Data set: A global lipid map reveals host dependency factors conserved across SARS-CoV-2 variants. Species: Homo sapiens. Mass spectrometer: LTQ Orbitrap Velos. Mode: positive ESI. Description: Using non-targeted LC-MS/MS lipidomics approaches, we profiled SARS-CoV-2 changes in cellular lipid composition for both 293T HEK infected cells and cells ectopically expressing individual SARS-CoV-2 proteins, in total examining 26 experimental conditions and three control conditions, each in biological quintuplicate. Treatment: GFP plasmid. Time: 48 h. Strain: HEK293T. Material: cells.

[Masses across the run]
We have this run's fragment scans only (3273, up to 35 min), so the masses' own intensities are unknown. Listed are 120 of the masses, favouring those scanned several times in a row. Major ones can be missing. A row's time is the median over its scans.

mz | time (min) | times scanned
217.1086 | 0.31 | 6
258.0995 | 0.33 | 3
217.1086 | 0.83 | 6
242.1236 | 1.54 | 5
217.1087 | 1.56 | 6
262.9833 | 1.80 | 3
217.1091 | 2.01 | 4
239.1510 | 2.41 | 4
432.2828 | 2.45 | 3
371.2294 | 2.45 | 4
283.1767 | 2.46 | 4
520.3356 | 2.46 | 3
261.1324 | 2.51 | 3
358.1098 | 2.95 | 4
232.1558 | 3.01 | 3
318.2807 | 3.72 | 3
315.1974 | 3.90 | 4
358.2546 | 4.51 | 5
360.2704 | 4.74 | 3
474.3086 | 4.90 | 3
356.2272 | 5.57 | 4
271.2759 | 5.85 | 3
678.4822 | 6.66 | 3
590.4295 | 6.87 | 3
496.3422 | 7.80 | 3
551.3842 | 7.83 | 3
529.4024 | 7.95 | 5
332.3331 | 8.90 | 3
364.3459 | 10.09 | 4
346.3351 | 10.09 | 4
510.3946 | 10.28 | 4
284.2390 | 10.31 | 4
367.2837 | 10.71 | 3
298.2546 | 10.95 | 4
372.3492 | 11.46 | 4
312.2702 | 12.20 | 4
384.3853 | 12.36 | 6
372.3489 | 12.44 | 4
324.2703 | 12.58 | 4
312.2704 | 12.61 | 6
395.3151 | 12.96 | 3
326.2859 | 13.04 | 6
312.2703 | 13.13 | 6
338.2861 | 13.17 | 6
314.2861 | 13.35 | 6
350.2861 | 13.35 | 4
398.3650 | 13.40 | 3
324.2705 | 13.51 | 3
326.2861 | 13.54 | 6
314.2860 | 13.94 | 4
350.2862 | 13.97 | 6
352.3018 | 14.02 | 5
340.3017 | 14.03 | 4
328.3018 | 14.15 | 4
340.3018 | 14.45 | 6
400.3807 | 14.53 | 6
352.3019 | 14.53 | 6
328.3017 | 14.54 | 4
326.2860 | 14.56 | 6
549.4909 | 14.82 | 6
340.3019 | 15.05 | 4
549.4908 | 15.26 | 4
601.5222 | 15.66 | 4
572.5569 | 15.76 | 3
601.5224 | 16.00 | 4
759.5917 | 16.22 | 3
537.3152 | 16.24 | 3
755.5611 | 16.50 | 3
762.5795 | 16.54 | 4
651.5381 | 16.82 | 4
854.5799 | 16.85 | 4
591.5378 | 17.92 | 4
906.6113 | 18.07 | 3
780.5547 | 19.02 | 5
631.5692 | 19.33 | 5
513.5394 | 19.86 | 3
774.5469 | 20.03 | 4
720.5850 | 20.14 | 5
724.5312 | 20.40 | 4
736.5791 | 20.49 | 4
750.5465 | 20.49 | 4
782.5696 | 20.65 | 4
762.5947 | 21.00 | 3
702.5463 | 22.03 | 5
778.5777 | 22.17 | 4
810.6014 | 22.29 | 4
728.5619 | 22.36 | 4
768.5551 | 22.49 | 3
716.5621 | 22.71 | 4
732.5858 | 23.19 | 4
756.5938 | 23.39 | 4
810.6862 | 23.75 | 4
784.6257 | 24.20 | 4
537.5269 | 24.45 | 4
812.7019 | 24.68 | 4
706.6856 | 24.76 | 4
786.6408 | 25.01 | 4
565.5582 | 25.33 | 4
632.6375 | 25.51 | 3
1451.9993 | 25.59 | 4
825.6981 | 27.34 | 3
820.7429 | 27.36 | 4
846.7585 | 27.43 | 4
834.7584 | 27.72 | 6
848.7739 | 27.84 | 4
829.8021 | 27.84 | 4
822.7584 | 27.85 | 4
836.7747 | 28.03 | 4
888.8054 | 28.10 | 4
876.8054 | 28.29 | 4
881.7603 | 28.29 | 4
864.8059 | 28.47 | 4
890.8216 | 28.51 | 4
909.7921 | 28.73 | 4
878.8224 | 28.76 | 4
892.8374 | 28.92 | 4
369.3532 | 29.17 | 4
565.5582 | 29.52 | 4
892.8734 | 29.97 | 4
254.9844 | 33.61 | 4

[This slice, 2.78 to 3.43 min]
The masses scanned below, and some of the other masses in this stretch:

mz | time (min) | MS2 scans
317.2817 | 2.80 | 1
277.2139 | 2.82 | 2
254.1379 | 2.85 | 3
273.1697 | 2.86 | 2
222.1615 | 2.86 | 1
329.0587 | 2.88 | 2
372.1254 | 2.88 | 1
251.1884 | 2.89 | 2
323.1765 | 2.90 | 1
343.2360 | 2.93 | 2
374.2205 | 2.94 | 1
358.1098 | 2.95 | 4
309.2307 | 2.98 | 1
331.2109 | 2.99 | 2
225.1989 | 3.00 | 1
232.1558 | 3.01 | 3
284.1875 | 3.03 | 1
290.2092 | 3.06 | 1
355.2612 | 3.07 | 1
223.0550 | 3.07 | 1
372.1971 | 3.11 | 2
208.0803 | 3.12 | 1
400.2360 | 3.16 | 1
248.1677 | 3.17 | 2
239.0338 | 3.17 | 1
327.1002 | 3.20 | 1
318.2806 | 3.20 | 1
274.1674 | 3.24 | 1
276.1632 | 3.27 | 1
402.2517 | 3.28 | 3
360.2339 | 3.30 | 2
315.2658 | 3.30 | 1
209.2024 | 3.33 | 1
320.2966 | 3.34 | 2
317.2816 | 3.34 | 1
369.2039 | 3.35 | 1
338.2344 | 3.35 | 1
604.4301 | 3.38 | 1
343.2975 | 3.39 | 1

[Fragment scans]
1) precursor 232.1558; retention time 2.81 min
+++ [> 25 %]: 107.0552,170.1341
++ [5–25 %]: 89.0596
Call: Best ion formula, uncertain: C11H22NO4+. Some main peaks are unassigned, so the spectrum may be mixed.

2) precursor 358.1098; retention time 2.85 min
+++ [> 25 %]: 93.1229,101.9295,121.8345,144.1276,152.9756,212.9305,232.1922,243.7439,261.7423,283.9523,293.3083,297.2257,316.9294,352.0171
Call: Best ion formula, uncertain: C16H22Cl2N3O2+.

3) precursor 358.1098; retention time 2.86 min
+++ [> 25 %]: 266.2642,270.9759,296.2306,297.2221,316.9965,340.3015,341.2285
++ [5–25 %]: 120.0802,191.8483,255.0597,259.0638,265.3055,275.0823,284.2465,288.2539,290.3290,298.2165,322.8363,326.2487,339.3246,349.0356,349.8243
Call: Best ion formula, uncertain: C16H22Cl2N3O2+. This scan alone may not settle the call. Some main peaks are unassigned, so the spectrum may be mixed.

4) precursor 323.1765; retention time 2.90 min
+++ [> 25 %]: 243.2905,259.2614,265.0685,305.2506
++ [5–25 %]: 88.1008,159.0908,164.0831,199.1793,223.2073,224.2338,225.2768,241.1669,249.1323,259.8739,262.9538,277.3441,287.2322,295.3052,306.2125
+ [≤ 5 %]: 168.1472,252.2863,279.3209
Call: Best ion formula, uncertain: C20H23N2O2+. This scan alone may not settle the call. Some main peaks are unassigned, so the spectrum may be mixed.

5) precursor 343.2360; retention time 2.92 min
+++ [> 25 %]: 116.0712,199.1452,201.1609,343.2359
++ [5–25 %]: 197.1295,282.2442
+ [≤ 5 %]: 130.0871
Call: Tentative formulas, best first: C16H31N4O4+ 0.58. Top candidate: [M+H]+ of C16H30N4O4. Under C16H31N4O4+: assigned ions: 201.1609 C10H21N2O2+, 199.1452 C10H19N2O2+, 197.1295 C10H17N2O2+, 130.0871 C6H12NO2+, 116.0712 C5H10NO2+.

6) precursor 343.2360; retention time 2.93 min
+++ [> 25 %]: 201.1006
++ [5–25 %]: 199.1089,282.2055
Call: Tentative formulas, best first: C16H31N4O4+ 0.67. Top candidate: [M+H]+ of C16H30N4O4.

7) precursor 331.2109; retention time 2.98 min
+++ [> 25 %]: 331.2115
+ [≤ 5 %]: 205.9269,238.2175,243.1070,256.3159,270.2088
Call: Best ion formula, uncertain: C15H32NaO6+. Another ion of the same compound would help confirm this.

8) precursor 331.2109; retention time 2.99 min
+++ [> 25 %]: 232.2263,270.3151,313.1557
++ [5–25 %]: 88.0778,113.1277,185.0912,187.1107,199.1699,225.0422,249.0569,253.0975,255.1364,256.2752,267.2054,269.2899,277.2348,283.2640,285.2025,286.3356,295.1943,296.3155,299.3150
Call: Best ion formula, uncertain: C15H32NaO6+. Another ion of the same compound would help confirm this. Some main peaks are unassigned, so the spectrum may be mixed.

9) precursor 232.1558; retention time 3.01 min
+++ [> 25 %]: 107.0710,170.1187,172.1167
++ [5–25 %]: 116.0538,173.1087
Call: Composition C11H22NO4+; not identified further. This scan alone may not settle the call.
Peaks: m/z 170.1187 C9H16NO2+ (loss of C2H6O2); m/z 107.0710 C4H11O3+

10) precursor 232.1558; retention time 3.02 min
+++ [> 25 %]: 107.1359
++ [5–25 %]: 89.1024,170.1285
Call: Best ion formula, uncertain: C11H22NO4+. Some main peaks are unassigned, so the spectrum may be mixed.

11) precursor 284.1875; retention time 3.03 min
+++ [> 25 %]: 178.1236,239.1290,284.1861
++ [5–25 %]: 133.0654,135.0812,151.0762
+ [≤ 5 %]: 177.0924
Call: Precursor loses C2H7N to 239.1290. Tentative formulas, best first: C15H26NO4+ 0.68. Under C15H26NO4+: assigned ions: 239.1290 C13H19O4+, 178.1236 C11H16NO+, 151.0762 C9H11O2+, 135.0812 C9H11O+, 133.0654 C9H9O+.

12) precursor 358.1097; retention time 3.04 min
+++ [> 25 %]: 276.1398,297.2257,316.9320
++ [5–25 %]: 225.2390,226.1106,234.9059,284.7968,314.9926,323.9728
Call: Tentatively Bendamustine, Cn1c(CCCC(=O)O)nc2cc(N(CCCl)CCCl)ccc21 (C16H21Cl2N3O2, [M+H]+).

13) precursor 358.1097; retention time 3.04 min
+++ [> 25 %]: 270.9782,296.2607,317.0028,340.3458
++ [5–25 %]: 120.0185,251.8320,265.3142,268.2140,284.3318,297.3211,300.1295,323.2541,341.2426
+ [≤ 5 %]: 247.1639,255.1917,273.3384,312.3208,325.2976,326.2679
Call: Best ion formula, uncertain: C16H22Cl2N3O2+. This scan alone may not settle the call. Some main peaks are unassigned, so the spectrum may be mixed.

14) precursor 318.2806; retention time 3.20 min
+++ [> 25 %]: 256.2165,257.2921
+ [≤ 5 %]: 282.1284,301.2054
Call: Best ion formula, uncertain: C21H36NO+. This scan alone may not settle the call. Some main peaks are unassigned, so the spectrum may be mixed.

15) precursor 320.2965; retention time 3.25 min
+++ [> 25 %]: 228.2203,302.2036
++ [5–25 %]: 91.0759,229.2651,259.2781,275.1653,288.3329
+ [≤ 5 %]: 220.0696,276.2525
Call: Best ion formula, uncertain: C21H38NO+. This scan alone may not settle the call. Some main peaks are unassigned, so the spectrum may be mixed.

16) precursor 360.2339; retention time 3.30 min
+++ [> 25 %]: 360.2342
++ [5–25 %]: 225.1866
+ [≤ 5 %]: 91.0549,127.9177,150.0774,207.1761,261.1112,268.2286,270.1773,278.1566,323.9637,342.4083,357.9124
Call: By mass alone: 150.0774 C5H12NO4+, 91.0549 C7H7+.

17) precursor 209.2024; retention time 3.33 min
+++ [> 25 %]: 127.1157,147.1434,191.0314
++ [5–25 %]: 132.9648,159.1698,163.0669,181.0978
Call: Best ion formula, uncertain: C13H25N2+. This scan alone may not settle the call. Some main peaks are unassigned, so the spectrum may be mixed.

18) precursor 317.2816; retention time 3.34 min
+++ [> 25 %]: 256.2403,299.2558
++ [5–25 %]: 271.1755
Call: C17H37N2O3+; most likely C17H36N2O3 as [M+H]+. No structure assigned. This scan alone may not settle the call.
Possible structures for C17H36N2O3 [M+H]+ (probability): O=C(CCCCCCCCCCCO)NCCCNCCO (in silico) 6%; CCCCCCCCCC(O)CC(=O)NCCCNCCO (in silico) 6%; not listed 88%

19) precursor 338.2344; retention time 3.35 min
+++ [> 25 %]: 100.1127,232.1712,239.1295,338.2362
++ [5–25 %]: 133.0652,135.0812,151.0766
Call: Best ion formula, uncertain: C19H32NO4+.
Peaks: m/z 338.2362 C19H32NO4+ (precursor); m/z 239.1295 C13H19O4+ (loss of C6H13N); m/z 232.1712 C15H22NO+; m/z 151.0766 C9H11O2+; m/z 135.0812 C9H11O+; m/z 133.0652 C9H9O+; m/z 100.1127 C6H14N+

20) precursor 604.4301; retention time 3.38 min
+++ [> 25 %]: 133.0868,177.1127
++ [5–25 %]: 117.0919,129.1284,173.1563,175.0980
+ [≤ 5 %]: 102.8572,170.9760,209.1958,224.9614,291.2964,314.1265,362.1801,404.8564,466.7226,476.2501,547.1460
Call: By mass alone: 133.0868 C6H13O3+, 129.1284 C8H17O+, 117.0919 C6H13O2+.

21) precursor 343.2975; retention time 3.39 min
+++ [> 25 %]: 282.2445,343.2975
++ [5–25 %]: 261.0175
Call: Best ion formula, uncertain: C19H39N2O3+.
Peaks: m/z 343.2975 C19H39N2O3+ (precursor); m/z 282.2445 C17H32NO2+ (loss of C2H7NO)

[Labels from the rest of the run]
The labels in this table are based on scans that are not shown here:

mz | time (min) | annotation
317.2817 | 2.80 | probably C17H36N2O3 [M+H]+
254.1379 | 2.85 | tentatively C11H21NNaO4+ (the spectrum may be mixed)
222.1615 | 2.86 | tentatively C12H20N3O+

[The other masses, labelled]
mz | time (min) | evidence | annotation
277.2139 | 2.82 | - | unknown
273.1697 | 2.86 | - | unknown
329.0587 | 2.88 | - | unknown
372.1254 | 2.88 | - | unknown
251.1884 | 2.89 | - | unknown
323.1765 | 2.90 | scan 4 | tentatively C20H23N2O2+ (the spectrum may be mixed)
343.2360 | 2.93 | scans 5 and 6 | unknown
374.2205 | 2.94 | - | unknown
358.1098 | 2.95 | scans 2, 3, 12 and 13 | tentatively Bendamustine, C16H21Cl2N3O2 [M+H]+
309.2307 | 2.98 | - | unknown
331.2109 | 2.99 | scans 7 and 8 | tentatively C15H32NaO6+
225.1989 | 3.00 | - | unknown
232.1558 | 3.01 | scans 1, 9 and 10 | tentatively C11H22NO4+ (the spectrum may be mixed)
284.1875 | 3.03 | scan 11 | unknown
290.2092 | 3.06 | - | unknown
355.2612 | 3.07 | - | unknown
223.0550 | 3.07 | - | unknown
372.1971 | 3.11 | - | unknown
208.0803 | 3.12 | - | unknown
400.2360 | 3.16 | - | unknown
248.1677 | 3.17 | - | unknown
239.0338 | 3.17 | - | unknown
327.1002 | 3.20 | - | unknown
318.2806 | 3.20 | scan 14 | tentatively C21H36NO+ (the spectrum may be mixed)
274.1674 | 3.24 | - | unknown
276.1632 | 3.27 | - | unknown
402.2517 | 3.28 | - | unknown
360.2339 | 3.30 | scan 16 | unknown
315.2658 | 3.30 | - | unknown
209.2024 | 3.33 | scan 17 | tentatively C13H25N2+ (the spectrum may be mixed)
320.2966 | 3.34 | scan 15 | tentatively C21H38NO+ (the spectrum may be mixed)
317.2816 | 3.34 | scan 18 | probably C17H36N2O3 [M+H]+
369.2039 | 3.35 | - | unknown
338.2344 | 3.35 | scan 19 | tentatively C19H32NO4+
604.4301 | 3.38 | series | probably an ethoxylated polymer, one of a series 44.026 Da apart in neutral mass
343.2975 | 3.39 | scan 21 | tentatively C19H39N2O3+